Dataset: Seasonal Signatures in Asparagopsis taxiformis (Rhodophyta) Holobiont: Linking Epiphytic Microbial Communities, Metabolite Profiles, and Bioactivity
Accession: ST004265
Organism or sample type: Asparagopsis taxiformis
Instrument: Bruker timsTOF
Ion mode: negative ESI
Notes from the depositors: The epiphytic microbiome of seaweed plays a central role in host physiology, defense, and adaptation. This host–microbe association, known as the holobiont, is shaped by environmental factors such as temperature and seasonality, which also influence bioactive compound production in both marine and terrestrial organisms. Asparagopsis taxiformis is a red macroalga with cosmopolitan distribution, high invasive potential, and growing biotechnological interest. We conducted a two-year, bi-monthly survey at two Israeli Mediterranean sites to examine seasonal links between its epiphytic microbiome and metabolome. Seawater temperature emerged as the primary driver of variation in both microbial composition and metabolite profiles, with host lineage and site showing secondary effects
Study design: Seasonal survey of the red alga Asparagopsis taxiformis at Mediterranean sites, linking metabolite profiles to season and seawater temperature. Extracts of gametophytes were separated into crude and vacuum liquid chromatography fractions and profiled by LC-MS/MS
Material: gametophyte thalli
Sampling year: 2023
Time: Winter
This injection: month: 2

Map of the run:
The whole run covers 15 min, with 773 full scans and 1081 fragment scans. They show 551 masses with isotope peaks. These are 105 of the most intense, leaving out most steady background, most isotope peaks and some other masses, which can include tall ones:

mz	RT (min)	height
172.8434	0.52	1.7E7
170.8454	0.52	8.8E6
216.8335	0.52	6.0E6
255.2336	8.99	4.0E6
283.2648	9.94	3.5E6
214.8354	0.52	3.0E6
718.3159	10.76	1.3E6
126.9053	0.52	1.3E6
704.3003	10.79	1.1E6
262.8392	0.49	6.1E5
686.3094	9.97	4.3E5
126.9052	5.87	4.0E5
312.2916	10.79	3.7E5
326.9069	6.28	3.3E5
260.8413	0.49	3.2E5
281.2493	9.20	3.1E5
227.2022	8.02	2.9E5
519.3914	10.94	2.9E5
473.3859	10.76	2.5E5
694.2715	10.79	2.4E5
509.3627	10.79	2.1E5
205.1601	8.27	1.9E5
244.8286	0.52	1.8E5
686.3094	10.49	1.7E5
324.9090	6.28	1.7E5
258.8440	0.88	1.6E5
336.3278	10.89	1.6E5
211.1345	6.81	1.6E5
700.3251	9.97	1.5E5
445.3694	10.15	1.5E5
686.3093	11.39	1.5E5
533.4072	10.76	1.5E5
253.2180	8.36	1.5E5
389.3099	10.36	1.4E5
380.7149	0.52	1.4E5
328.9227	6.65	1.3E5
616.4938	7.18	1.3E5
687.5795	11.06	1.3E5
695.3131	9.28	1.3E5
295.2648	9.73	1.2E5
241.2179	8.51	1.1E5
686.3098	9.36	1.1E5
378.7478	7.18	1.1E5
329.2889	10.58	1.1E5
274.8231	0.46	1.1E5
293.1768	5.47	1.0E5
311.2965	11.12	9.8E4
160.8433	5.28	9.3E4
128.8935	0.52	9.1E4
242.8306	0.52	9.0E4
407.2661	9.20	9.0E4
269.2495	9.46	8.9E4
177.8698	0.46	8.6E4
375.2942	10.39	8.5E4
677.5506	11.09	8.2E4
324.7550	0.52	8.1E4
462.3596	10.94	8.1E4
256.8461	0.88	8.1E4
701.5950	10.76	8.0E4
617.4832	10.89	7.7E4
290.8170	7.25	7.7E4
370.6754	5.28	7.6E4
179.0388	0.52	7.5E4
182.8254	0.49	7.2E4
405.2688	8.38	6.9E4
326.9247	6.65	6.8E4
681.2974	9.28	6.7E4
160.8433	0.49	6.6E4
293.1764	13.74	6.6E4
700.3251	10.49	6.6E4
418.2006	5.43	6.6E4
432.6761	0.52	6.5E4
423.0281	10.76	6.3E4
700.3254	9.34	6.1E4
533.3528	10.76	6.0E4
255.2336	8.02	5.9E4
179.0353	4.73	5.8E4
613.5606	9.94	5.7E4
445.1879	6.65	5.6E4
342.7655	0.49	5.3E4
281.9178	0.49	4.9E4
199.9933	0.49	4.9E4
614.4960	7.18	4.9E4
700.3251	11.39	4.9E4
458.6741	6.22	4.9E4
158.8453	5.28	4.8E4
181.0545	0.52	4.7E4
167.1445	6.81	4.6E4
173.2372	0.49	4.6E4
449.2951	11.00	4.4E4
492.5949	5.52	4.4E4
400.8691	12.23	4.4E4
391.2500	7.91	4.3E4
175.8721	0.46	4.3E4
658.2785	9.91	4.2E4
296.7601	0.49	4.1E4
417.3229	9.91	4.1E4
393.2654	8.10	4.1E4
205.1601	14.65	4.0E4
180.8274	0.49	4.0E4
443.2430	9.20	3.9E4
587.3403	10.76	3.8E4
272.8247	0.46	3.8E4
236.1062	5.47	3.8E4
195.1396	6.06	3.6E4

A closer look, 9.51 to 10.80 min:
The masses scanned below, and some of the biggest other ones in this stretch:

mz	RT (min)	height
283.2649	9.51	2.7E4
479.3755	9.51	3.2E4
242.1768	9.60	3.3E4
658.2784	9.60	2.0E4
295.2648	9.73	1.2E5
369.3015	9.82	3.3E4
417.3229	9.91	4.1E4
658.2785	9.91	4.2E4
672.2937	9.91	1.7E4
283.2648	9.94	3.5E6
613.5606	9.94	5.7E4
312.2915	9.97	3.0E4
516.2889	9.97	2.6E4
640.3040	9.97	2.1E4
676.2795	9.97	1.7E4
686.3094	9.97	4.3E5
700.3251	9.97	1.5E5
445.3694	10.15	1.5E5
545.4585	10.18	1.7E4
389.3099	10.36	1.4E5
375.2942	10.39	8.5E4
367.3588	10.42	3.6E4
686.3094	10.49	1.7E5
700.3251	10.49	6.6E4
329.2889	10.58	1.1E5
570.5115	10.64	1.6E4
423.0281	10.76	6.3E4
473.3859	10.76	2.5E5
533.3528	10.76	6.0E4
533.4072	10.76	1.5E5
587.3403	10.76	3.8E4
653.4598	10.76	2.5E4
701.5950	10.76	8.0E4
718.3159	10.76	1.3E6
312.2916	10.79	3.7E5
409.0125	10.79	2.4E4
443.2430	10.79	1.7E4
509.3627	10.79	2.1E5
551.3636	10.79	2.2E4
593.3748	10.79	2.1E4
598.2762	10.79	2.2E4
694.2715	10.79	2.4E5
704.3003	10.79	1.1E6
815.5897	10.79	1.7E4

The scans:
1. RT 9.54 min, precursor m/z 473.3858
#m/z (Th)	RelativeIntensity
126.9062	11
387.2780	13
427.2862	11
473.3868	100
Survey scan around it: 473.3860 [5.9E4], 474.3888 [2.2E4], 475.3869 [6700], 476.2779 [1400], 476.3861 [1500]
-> Best ion formula, uncertain: C27H53O6-. This ion alone may not settle the call.

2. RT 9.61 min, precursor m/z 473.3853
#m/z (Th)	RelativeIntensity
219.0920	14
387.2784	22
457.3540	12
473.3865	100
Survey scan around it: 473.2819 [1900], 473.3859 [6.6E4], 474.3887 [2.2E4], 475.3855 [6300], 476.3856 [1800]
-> Best ion formula, uncertain: C27H53O6-. This ion alone may not settle the call.

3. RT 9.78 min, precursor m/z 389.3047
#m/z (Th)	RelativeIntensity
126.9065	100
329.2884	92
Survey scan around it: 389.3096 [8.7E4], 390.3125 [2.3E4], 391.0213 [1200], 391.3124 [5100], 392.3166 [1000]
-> Best ion formula, uncertain: C25H41O3-. A better scan would help confirm this. Much of the strong signal is not assigned to this ion.

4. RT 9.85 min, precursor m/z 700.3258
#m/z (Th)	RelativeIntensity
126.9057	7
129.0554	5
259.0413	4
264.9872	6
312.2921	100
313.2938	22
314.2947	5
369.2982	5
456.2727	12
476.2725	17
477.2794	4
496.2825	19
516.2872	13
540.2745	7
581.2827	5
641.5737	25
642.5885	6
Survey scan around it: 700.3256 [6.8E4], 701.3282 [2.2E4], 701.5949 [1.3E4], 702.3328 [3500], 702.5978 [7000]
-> Best formula C35H46F3N7O3S as [M-H]-; not identified further.
Peaks:
- 129.0554: C6H9O3-
- 312.2921: C19H38NO2-

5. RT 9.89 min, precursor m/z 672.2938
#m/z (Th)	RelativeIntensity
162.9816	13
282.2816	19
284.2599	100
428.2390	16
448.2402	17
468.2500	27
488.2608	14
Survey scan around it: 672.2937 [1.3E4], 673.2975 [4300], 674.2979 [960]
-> Candidate ion formulas, none certain: C38H46N3O4S2- 0.27. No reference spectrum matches.

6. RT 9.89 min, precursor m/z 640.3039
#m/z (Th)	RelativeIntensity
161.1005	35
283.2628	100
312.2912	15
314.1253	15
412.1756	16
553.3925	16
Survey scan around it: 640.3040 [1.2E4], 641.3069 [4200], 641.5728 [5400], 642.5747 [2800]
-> Candidate ion formulas, none certain: C35H44F2N3O4S- 0.27. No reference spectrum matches.

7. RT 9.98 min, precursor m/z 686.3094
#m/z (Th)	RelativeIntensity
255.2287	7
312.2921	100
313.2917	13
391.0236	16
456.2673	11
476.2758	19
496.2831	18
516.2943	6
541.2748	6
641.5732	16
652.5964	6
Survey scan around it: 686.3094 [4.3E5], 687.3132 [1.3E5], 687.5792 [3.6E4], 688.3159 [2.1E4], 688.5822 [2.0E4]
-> Candidate ion formulas, none certain: C36H49NO10P- 0.31. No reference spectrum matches.

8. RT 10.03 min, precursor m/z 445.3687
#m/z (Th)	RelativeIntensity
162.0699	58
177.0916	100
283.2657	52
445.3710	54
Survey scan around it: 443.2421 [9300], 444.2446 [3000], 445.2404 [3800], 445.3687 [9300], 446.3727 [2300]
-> Likely Tocopherylquinone, CC1=C(C)C(=O)C(CCC(C)(O)CCCC(C)CCCC(C)CCCC(C)C)=C(C)C1=O or a close isomer (C29H50O3, [M-H]-).

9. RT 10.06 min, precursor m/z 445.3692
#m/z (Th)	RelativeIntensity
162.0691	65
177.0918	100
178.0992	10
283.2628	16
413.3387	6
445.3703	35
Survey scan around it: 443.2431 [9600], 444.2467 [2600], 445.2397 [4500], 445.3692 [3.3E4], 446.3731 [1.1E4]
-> Likely Tocopherylquinone, CC1=C(C)C(=O)C(CCC(C)(O)CCCC(C)CCCC(C)CCCC(C)C)=C(C)C1=O or a close isomer (C29H50O3, [M-H]-). Class: Prenol lipids.
Peaks:
- 162.0691: C10H10O2-•
- 177.0918: C11H13O2-
- 445.3703: C29H49O3- precursor

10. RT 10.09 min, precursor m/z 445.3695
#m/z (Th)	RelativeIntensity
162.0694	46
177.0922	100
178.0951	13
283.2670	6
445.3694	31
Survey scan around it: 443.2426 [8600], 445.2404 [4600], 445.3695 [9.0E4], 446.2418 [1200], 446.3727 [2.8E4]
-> Likely Tocopherylquinone, CC1=C(C)C(=O)C(CCC(C)(O)CCCC(C)CCCC(C)CCCC(C)C)=C(C)C1=O or a close isomer (C29H50O3, [M-H]-). Class: Prenol lipids.
Peaks:
- 162.0694: C10H10O2-•
- 177.0922: C11H13O2-
- 445.3694: C29H49O3- precursor

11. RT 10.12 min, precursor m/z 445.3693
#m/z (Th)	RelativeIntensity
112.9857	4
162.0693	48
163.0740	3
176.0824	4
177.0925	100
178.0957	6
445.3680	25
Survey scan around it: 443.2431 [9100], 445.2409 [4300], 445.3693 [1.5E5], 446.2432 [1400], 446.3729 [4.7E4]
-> Likely Tocopherylquinone, CC1=C(C)C(=O)C(CCC(C)(O)CCCC(C)CCCC(C)CCCC(C)C)=C(C)C1=O or a close isomer (C29H50O3, [M-H]-). Class: Prenol lipids.
Peaks:
- 162.0693: C10H10O2-•
- 177.0925: C11H13O2-
- 445.3680: C29H49O3- precursor

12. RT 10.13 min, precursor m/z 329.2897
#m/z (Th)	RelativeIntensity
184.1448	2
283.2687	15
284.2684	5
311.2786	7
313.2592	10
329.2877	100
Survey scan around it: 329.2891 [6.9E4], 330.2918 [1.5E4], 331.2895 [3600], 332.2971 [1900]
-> Losses from the precursor: H2O to 311.2786, CH3NO to 284.2684. Formula: undetermined. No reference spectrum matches.

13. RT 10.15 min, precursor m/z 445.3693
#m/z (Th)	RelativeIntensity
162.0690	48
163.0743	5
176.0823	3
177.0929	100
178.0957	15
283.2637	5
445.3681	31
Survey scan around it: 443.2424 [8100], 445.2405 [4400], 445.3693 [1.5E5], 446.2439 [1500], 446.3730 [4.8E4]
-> Ion formula C29H49O3-; adduct and structure open. Class: Prenol lipids.
Peaks:
- 162.0690: C10H10O2-•
- 177.0929: C11H13O2-
- 283.2637: C18H35O2-
- 445.3681: C29H49O3- precursor

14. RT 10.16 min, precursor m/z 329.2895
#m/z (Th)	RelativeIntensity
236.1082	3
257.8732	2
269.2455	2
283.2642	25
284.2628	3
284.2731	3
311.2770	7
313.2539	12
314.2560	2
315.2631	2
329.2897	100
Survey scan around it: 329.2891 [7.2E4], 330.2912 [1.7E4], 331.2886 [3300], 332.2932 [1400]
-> Best ion formula, uncertain: C20H41OS-. A better scan would help confirm this.

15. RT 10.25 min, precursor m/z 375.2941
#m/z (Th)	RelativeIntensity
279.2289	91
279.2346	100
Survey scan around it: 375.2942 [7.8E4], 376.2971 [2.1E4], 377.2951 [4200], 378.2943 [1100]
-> Best ion formula, uncertain: C21H43O3S-. This ion alone may not settle the call.

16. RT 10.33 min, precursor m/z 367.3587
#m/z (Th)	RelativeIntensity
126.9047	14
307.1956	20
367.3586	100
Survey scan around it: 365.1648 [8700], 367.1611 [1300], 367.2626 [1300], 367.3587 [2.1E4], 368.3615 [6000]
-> Best ion formula, uncertain: C24H47O2-. A better scan would help confirm this.

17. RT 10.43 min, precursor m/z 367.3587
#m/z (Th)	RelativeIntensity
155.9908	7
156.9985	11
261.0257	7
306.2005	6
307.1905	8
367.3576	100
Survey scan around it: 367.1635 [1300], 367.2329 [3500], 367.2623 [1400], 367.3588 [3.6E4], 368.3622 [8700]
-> Best ion formula, uncertain: C24H47O2-.

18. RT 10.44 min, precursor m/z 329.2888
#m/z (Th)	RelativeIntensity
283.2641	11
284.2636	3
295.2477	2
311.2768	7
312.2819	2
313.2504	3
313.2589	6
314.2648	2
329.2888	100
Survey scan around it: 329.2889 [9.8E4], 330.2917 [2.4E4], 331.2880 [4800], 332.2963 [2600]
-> Best ion formula, uncertain: C20H41OS-. A better scan would help confirm this.

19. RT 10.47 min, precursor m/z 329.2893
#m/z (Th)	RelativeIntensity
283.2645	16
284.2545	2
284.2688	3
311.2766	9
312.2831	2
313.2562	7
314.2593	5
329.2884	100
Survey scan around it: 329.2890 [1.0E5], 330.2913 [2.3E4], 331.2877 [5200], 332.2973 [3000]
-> Best ion formula, uncertain: C20H41OS-. A better scan would help confirm this.

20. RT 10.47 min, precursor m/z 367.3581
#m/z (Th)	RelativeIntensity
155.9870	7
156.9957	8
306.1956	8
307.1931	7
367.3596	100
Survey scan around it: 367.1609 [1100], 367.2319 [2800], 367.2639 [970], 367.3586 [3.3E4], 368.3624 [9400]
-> Best ion formula, uncertain: C24H47O2-. A better scan would help confirm this.

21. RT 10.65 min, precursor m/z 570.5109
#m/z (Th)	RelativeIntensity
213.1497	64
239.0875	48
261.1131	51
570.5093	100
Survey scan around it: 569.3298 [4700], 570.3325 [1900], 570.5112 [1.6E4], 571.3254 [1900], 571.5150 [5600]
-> Best ion formula, uncertain: C34H68NO5-.

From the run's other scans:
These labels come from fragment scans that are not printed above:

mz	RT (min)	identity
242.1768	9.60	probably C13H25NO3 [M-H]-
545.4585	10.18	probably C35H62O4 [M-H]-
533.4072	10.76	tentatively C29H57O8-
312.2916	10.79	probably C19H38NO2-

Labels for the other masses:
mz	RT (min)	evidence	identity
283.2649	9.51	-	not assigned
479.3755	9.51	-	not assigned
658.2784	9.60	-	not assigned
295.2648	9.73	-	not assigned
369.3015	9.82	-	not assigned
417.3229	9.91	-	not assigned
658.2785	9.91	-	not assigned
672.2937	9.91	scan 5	not assigned
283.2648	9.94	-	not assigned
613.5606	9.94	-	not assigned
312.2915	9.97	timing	probably an in-source fragment of the molecule that gives 700.3251 (C35H46F3N7O3S)
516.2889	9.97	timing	probably an in-source fragment of the molecule that gives 700.3251 (C35H46F3N7O3S)
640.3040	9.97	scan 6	not assigned
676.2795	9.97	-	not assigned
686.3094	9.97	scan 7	not assigned
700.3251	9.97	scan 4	probably C35H46F3N7O3S [M-H]-
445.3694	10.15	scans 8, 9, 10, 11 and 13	likely Tocopherylquinone or an isomer, C29H50O3 [M-H]-
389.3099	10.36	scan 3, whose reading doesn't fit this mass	not assigned
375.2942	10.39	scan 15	tentatively C21H43O3S-
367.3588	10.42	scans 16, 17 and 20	tentatively C24H47O2-
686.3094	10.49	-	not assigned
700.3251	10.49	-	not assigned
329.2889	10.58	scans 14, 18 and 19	tentatively C20H41OS-
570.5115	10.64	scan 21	tentatively C34H68NO5-
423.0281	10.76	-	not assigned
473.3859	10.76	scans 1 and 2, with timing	probably [M-H]- of the molecule that gives 533.4072 (tentatively C27H54O6)
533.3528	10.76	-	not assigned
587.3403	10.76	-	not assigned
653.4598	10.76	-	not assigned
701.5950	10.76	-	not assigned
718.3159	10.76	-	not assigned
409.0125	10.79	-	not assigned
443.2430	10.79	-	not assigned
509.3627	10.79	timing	probably [M+Cl]- of the molecule that gives 533.4072 (tentatively C27H54O6)
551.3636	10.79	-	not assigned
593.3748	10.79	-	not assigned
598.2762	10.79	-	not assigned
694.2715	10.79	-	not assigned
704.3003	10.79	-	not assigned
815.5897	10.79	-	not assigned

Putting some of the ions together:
- At 9.97 min, 3 masses probably come from one molecule, C35H46F3N7O3S: 700.3251 [M-H]-, 312.2915 fragment and 516.2889 fragment.
- At 10.76 min, 3 masses probably come from one molecule, C27H54O6: 533.4072 [M+CH3COO]-, 473.3859 [M-H]- and 509.3627 [M+Cl]-.